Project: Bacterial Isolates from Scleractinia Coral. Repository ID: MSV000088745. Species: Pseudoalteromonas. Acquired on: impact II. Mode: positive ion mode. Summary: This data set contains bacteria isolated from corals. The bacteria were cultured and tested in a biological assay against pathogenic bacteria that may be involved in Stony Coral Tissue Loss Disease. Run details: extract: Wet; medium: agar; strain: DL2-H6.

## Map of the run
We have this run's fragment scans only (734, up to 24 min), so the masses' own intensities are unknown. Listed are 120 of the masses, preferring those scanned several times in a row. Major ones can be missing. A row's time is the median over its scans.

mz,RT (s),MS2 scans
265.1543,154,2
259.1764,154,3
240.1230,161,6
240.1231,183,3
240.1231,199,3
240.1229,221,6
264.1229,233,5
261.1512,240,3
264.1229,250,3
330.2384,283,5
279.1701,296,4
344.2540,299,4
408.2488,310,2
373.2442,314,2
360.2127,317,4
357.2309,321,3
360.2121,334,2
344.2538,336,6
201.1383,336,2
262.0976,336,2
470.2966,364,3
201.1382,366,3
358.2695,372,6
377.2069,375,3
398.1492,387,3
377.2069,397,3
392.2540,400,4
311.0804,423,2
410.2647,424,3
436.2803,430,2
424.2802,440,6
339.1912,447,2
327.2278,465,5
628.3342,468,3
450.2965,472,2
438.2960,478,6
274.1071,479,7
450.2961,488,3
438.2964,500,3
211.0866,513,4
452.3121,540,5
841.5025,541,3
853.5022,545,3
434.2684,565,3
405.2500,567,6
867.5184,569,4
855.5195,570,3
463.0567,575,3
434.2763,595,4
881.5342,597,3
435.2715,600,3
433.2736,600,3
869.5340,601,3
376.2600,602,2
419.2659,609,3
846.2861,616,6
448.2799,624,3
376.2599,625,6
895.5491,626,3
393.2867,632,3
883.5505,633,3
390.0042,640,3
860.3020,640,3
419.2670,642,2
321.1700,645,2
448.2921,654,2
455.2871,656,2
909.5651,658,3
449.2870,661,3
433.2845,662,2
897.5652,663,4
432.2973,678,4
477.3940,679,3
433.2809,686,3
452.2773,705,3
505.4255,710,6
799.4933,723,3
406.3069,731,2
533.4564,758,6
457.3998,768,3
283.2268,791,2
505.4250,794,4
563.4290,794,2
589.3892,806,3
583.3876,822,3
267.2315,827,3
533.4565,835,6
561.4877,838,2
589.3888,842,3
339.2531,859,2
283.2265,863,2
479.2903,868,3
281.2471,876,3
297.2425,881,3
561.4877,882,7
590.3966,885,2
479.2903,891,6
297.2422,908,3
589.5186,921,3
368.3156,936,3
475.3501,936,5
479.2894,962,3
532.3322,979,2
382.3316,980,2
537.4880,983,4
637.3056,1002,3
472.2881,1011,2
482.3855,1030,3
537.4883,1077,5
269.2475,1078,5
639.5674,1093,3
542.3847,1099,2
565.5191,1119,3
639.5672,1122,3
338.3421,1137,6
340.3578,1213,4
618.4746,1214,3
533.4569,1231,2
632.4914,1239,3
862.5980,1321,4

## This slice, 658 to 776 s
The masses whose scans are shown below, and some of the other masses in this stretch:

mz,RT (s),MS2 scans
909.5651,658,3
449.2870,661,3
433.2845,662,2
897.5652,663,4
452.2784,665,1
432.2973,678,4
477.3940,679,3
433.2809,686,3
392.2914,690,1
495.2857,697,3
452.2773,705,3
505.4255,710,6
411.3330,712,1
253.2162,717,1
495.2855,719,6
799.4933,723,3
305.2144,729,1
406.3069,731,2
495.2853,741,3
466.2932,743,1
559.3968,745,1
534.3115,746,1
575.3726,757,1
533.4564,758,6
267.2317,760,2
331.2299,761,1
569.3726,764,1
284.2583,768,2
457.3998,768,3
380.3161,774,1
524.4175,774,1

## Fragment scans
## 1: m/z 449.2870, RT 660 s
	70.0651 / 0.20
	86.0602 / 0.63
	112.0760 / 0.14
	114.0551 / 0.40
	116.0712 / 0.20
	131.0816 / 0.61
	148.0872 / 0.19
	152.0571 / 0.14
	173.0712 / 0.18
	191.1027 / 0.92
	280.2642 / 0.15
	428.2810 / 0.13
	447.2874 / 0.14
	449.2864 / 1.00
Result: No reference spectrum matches. Formula: undetermined. Fragments with one fitting formula: 116.0712 C5H10NO2+, 114.0551 C5H8NO2+, 112.0760 C6H10NO+, 86.0602 C4H8NO+, 70.0651 C4H8N+. Commonly read as 70.0651 (proline immonium), though other structures fit.

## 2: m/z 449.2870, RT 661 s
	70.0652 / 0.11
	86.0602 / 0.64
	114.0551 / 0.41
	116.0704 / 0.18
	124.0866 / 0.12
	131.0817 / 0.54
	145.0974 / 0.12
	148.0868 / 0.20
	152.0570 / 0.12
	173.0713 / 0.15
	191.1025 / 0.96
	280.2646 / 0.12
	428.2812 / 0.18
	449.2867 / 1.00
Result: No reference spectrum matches. Formula: undetermined. Fragments with one fitting formula: 116.0704 C5H10NO2+, 114.0551 C5H8NO2+, 86.0602 C4H8NO+, 70.0652 C4H8N+.

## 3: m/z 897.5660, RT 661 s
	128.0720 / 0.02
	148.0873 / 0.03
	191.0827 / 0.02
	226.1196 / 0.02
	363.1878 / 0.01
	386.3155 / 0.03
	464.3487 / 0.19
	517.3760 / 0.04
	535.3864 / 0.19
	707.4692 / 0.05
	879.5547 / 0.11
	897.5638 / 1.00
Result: Ion formula probably C43H77N8O12+.

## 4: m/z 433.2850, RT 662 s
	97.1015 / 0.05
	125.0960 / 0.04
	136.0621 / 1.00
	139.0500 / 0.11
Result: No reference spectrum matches. Ranked ion formulas (unconfirmed): C28H37N2O2+, score 0.63. Top candidate: [M+H]+ of C28H36N2O2. Fragments with one fitting formula: 139.0500 C6H7N2O2+, 97.1015 C7H13+.

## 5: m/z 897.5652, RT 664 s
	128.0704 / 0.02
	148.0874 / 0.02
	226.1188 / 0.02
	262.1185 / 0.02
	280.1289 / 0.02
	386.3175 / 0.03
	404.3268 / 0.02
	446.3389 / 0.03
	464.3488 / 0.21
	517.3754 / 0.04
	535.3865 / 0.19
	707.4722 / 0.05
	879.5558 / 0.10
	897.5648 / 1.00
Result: Ion formula probably C43H77N8O12+.

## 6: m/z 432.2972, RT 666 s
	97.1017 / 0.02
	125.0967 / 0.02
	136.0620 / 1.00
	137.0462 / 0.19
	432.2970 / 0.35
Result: Ion C23H38N5O3+, likely [M+H]+ of C23H37N5O3; structure open. Class: Imidazopyrimidines.
Candidates for C23H37N5O3 [M+H]+, with the chance of each: O=C(O)CCCCCCCCCCCCCCCCC(=O)Nc1ncnc2nc[nH]c12 (in silico), p=0.13 | 9-(6-aminopurin-9-yl)-8-oxooctadecanoic acid, CCCCCCCCCC(C(=O)CCCCCCC(=O)O)n1cnc2c(N)ncnc21, p=0.05 | 10-(6-aminopurin-9-yl)-8-oxooctadecanoic acid, CCCCCCCCC(CC(=O)CCCCCCC(=O)O)n1cnc2c(N)ncnc21, p=0.03 | not listed, p=0.79

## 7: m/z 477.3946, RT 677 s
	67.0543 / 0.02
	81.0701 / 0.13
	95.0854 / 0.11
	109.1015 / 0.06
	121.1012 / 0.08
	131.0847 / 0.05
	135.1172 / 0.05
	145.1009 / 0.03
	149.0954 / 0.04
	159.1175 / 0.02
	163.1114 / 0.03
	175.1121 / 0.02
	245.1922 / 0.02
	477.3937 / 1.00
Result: Ion formula C30H53O4+; adduct and structure open.

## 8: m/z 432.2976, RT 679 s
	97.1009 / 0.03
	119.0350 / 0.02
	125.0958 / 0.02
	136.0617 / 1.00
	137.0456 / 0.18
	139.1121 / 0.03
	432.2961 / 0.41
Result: Ion C23H38N5O3+, likely [M+H]+ of C23H37N5O3; structure open.
Candidates for C23H37N5O3 [M+H]+, with the chance of each: O=C(O)CCCCCCCCCCCCCCCCC(=O)Nc1ncnc2nc[nH]c12 (in silico), p=0.13 | 9-(6-aminopurin-9-yl)-8-oxooctadecanoic acid, CCCCCCCCCC(C(=O)CCCCCCC(=O)O)n1cnc2c(N)ncnc21, p=0.05 | 10-(6-aminopurin-9-yl)-8-oxooctadecanoic acid, CCCCCCCCC(CC(=O)CCCCCCC(=O)O)n1cnc2c(N)ncnc21, p=0.03 | not listed, p=0.79

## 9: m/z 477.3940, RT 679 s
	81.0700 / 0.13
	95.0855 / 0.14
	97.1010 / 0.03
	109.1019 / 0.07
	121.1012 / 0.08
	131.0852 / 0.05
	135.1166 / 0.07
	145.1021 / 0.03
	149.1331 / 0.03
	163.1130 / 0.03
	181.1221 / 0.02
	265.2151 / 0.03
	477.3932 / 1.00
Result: Ion C30H53O4+, likely [M+H]+ of C30H52O4; structure open.

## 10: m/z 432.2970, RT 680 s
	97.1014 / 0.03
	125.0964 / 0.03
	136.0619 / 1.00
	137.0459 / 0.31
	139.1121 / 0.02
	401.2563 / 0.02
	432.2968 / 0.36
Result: Ion C23H38N5O3+, likely [M+H]+ of C23H37N5O3; structure open. Class: Imidazopyrimidines.
Candidates for C23H37N5O3 [M+H]+, with the chance of each: O=C(O)CCCCCCCCCCCCCCCCC(=O)Nc1ncnc2nc[nH]c12 (in silico), p=0.13 | 9-(6-aminopurin-9-yl)-8-oxooctadecanoic acid, CCCCCCCCCC(C(=O)CCCCCCC(=O)O)n1cnc2c(N)ncnc21, p=0.05 | 10-(6-aminopurin-9-yl)-8-oxooctadecanoic acid, CCCCCCCCC(CC(=O)CCCCCCC(=O)O)n1cnc2c(N)ncnc21, p=0.03 | not listed, p=0.79

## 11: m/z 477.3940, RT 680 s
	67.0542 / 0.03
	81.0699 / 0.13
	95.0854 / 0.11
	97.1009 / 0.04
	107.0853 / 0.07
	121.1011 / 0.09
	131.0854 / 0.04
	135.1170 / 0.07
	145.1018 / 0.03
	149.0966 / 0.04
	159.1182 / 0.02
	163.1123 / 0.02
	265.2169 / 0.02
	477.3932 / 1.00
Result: Ion C30H53O4+, likely [M+H]+ of C30H52O4; structure open.

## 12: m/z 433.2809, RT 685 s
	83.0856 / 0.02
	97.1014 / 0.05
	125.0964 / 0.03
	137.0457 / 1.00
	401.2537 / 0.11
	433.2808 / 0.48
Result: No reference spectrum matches. Ranked ion formulas (unconfirmed): C23H37N4O4+, score 0.15. Losses from the precursor: CH4O to 401.2537. Fragments with one fitting formula: 97.1014 C7H13+.

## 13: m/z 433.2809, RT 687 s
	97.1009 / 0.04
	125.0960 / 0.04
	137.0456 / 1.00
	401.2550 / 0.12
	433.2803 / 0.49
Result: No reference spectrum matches. Ranked ion formulas (unconfirmed): C23H37N4O4+, score 0.16. Losses from the precursor: CH4O to 401.2550.

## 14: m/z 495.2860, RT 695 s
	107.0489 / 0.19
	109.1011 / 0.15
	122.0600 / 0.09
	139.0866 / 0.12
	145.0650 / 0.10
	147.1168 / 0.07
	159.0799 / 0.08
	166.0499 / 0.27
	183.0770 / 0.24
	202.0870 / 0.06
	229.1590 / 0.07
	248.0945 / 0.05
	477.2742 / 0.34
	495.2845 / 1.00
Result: Ion C29H39N2O5+, likely [M+H]+ of C29H38N2O5; structure open.
Candidates for C29H38N2O5 [M+H]+, with the chance of each: Ikarugamycin epoxide, CCC1C(C)CC2C3CC4C=CC(O)=C5C(=O)NC(CCCNC(=O)C=CCC4C3C3OC3C12)C5=O, p=0.16 | Xanthobaccin C, CCC1CC2CC3C4CC=CC(=O)NCCCC5NC(=O)C(=C5O)C(=O)C=CC4CC(=O)C3C2C1C, p=0.04 | not listed, p=0.80

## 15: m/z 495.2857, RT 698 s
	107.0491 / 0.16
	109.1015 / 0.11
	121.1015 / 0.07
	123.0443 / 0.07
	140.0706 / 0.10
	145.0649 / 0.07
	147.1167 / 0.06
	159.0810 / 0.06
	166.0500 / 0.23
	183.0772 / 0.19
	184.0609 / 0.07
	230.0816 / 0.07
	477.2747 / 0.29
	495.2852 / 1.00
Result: Ion C29H39N2O5+, likely [M+H]+ of C29H38N2O5; structure open.
Candidates for C29H38N2O5 [M+H]+, with the chance of each: Ikarugamycin epoxide, CCC1C(C)CC2C3CC4C=CC(O)=C5C(=O)NC(CCCNC(=O)C=CCC4C3C3OC3C12)C5=O, p=0.16 | Xanthobaccin C, CCC1CC2CC3C4CC=CC(=O)NCCCC5NC(=O)C(=C5O)C(=O)C=CC4CC(=O)C3C2C1C, p=0.04 | not listed, p=0.80

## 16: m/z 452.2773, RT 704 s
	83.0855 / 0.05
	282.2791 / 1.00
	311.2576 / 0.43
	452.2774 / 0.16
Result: Ion C21H43NO7P+, likely [M+H]+ of C21H42NO7P; structure open. Class: Glycerophospholipids.

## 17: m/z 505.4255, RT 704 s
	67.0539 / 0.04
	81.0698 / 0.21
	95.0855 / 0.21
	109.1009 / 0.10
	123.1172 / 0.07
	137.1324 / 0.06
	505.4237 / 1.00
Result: Ion formula C32H57O4+; adduct and structure open.

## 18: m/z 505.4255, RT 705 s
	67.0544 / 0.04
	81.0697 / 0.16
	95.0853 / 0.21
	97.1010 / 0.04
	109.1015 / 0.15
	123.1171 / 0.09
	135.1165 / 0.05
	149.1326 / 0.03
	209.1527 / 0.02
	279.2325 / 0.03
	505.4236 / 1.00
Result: Ion formula C32H57O4+; adduct and structure open.

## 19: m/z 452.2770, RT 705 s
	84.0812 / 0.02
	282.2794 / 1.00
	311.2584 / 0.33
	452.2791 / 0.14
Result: Likely the lipid LPE 16:1 (C21H42NO7P, [M+H]+).

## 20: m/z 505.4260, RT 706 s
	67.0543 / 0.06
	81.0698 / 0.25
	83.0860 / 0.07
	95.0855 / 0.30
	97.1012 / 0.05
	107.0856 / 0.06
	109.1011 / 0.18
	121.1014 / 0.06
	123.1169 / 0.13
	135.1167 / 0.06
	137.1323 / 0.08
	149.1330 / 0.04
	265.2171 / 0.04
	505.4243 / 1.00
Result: Ion formula C32H57O4+; adduct and structure open.

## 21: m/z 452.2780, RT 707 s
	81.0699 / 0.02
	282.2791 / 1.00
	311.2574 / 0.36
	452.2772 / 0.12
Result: Likely the lipid LPE 16:1 (C21H42NO7P, [M+H]+).

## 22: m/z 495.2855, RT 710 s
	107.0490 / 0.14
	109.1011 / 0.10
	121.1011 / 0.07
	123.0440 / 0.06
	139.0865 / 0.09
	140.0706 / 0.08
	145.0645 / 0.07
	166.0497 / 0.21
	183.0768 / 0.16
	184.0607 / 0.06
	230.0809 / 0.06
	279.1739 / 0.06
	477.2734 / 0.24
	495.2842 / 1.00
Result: Ion C29H39N2O5+, likely [M+H]+ of C29H38N2O5; structure open.
Candidates for C29H38N2O5 [M+H]+, with the chance of each: Ikarugamycin epoxide, CCC1C(C)CC2C3CC4C=CC(O)=C5C(=O)NC(CCCNC(=O)C=CCC4C3C3OC3C12)C5=O, p=0.17 | Xanthobaccin C, CCC1CC2CC3C4CC=CC(=O)NCCCC5NC(=O)C(=C5O)C(=O)C=CC4CC(=O)C3C2C1C, p=0.04 | not listed, p=0.79

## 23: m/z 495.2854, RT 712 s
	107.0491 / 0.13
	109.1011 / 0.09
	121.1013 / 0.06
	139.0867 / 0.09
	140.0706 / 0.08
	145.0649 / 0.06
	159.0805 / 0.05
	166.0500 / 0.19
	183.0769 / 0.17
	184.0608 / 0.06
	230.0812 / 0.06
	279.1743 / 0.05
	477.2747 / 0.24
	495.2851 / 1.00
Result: Ion C29H39N2O5+, likely [M+H]+ of C29H38N2O5; structure open.
Candidates for C29H38N2O5 [M+H]+, with the chance of each: Ikarugamycin epoxide, CCC1C(C)CC2C3CC4C=CC(O)=C5C(=O)NC(CCCNC(=O)C=CCC4C3C3OC3C12)C5=O, p=0.17 | Xanthobaccin C, CCC1CC2CC3C4CC=CC(=O)NCCCC5NC(=O)C(=C5O)C(=O)C=CC4CC(=O)C3C2C1C, p=0.04 | not listed, p=0.79

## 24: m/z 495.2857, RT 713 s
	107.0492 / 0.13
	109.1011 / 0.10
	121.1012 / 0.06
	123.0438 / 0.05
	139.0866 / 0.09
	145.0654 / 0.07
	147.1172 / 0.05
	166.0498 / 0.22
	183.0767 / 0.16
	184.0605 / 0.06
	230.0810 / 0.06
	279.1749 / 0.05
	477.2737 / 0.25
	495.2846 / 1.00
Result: Ion C29H39N2O5+, likely [M+H]+ of C29H38N2O5; structure open.
Candidates for C29H38N2O5 [M+H]+, with the chance of each: Ikarugamycin epoxide, CCC1C(C)CC2C3CC4C=CC(O)=C5C(=O)NC(CCCNC(=O)C=CCC4C3C3OC3C12)C5=O, p=0.28 | Xanthobaccin C, CCC1CC2CC3C4CC=CC(=O)NCCCC5NC(=O)C(=C5O)C(=O)C=CC4CC(=O)C3C2C1C, p=0.05 | not listed, p=0.67

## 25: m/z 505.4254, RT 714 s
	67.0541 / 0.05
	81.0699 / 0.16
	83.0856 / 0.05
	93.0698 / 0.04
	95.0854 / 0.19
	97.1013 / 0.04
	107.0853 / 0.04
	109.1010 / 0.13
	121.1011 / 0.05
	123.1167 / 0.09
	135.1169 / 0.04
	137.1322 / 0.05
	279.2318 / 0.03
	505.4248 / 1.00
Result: Ion formula C32H57O4+; adduct and structure open.

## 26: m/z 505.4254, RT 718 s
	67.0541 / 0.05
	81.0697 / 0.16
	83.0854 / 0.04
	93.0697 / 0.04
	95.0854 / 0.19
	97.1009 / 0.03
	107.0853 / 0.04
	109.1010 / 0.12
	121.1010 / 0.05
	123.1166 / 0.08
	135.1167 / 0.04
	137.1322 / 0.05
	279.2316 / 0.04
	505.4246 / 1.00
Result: Ion formula C32H57O4+; adduct and structure open.

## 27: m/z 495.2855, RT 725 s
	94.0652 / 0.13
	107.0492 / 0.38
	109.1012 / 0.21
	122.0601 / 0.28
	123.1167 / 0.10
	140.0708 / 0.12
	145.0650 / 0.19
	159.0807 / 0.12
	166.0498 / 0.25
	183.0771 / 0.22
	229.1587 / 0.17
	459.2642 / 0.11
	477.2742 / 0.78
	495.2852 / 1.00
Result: Ion C29H39N2O5+, likely [M+H]+ of C29H38N2O5; structure open.
Candidates for C29H38N2O5 [M+H]+, with the chance of each: Ikarugamycin epoxide, CCC1C(C)CC2C3CC4C=CC(O)=C5C(=O)NC(CCCNC(=O)C=CCC4C3C3OC3C12)C5=O, p=0.29 | Xanthobaccin C, CCC1CC2CC3C4CC=CC(=O)NCCCC5NC(=O)C(=C5O)C(=O)C=CC4CC(=O)C3C2C1C, p=0.05 | not listed, p=0.66

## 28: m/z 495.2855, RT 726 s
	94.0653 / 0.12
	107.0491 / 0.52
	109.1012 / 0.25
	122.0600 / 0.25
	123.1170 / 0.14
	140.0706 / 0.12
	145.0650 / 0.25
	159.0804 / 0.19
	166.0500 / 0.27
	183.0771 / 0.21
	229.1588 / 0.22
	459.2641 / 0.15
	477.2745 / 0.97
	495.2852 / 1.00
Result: Ion C29H39N2O5+, likely [M+H]+ of C29H38N2O5; structure open.
Candidates for C29H38N2O5 [M+H]+, with the chance of each: Ikarugamycin epoxide, CCC1C(C)CC2C3CC4C=CC(O)=C5C(=O)NC(CCCNC(=O)C=CCC4C3C3OC3C12)C5=O, p=0.29 | Xanthobaccin C, CCC1CC2CC3C4CC=CC(=O)NCCCC5NC(=O)C(=C5O)C(=O)C=CC4CC(=O)C3C2C1C, p=0.05 | not listed, p=0.66

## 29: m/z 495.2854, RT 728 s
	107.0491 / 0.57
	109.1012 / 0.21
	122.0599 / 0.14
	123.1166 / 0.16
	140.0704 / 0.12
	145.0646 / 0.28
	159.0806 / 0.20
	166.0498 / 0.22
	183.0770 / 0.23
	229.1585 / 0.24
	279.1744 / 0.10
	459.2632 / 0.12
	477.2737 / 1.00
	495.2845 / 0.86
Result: Ion C29H39N2O5+, likely [M+H]+ of C29H38N2O5; structure open.
Candidates for C29H38N2O5 [M+H]+, with the chance of each: Ikarugamycin epoxide, CCC1C(C)CC2C3CC4C=CC(O)=C5C(=O)NC(CCCNC(=O)C=CCC4C3C3OC3C12)C5=O, p=0.29 | Xanthobaccin C, CCC1CC2CC3C4CC=CC(=O)NCCCC5NC(=O)C(=C5O)C(=O)C=CC4CC(=O)C3C2C1C, p=0.05 | not listed, p=0.66

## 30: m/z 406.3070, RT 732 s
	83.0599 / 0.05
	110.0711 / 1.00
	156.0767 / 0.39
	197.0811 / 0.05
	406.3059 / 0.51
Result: Ion C23H40N3O3+, likely [M+H]+ of C23H39N3O3; structure open. Class: Carboxylic acids and derivatives.

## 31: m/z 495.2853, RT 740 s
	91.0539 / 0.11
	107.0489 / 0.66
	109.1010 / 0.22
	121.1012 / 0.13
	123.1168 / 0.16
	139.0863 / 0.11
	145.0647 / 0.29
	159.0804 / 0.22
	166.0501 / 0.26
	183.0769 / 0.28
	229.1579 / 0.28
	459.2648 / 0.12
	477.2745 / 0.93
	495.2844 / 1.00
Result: Ion C29H39N2O5+, likely [M+H]+ of C29H38N2O5; structure open.
Candidates for C29H38N2O5 [M+H]+, with the chance of each: Ikarugamycin epoxide, CCC1C(C)CC2C3CC4C=CC(O)=C5C(=O)NC(CCCNC(=O)C=CCC4C3C3OC3C12)C5=O, p=0.29 | Xanthobaccin C, CCC1CC2CC3C4CC=CC(=O)NCCCC5NC(=O)C(=C5O)C(=O)C=CC4CC(=O)C3C2C1C, p=0.05 | not listed, p=0.66

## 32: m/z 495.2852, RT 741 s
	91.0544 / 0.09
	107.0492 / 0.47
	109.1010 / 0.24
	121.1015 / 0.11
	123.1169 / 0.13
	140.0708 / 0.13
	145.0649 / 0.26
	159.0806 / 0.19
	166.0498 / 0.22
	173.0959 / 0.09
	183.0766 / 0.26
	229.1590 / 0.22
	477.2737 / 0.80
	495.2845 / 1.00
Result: Ion C29H39N2O5+, likely [M+H]+ of C29H38N2O5; structure open.
Candidates for C29H38N2O5 [M+H]+, with the chance of each: Ikarugamycin epoxide, CCC1C(C)CC2C3CC4C=CC(O)=C5C(=O)NC(CCCNC(=O)C=CCC4C3C3OC3C12)C5=O, p=0.29 | Xanthobaccin C, CCC1CC2CC3C4CC=CC(=O)NCCCC5NC(=O)C(=C5O)C(=O)C=CC4CC(=O)C3C2C1C, p=0.05 | not listed, p=0.66

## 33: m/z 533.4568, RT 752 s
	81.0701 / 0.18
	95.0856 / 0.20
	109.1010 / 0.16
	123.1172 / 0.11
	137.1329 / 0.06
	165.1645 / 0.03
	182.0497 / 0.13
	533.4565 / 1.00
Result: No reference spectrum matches. Ranked ion formulas (unconfirmed): C34H61O4+, score 0.85. Top candidate: [M+H]+ of C34H60O4. Fragments with one fitting formula: 137.1329 C10H17+, 123.1172 C9H15+, 109.1010 C8H13+, 95.0856 C7H11+, 81.0701 C6H9+.

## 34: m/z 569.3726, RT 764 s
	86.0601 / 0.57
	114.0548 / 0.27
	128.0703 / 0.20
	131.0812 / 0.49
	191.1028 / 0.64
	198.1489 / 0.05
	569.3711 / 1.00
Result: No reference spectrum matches. Formula: undetermined. Fragments with one fitting formula: 131.0812 C5H11N2O2+, 114.0548 C5H8NO2+, 86.0601 C4H8NO+.

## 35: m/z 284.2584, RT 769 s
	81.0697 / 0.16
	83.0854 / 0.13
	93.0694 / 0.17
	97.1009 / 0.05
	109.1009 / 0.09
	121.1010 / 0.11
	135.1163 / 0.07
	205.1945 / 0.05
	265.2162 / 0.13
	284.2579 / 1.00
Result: Ion formula probably C17H34NO2+.

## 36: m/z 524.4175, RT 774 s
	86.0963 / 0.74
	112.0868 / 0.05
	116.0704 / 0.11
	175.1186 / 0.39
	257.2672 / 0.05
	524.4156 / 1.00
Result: Ion formula probably C28H54N5O4+.
Candidates for C28H53N5O4 [M+H]+, with the chance of each: CCCCCCC=CCCCCCCCC(=O)NC(C(=O)NC(CCCNC(=N)N)C(=O)O)C(C)CC (in silico), p=0.10 | not listed, p=0.90

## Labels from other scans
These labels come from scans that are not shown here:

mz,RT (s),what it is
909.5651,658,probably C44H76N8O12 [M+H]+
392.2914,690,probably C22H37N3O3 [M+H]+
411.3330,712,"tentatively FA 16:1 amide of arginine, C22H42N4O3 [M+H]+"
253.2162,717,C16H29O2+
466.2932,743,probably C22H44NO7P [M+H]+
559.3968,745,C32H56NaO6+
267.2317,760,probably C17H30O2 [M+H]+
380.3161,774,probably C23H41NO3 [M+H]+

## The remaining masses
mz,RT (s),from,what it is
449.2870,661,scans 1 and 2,unassigned
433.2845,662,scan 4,unassigned
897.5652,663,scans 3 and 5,tentatively C43H77N8O12+
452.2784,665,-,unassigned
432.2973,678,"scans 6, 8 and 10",probably C23H37N5O3 [M+H]+
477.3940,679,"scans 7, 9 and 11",probably C30H52O4 [M+H]+
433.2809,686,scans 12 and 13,unassigned
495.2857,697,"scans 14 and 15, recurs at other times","probably C29H38N2O5 [M+H]+ (perhaps background, or a peak's tail)"
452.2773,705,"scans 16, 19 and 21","likely LPE 16:1, C21H42NO7P [M+H]+"
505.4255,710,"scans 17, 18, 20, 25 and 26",C32H57O4+
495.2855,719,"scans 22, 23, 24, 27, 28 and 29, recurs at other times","probably C29H38N2O5 [M+H]+ (perhaps background, or a peak's tail)"
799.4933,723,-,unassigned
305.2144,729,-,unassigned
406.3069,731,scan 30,probably C23H39N3O3 [M+H]+
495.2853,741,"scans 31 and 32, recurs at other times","probably C29H38N2O5 [M+H]+ (perhaps background, or a peak's tail)"
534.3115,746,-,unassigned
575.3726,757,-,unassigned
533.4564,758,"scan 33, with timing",probably [2M+H]+ of the molecule that gives 267.2317 (C17H30O2)
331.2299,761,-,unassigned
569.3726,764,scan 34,unassigned
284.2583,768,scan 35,tentatively C17H34NO2+
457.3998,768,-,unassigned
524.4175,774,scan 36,tentatively C28H54N5O4+

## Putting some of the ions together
- At 760 s, 2 masses probably come from one molecule, C17H30O2: 267.2317 [M+H]+ and 533.4564 [2M+H]+.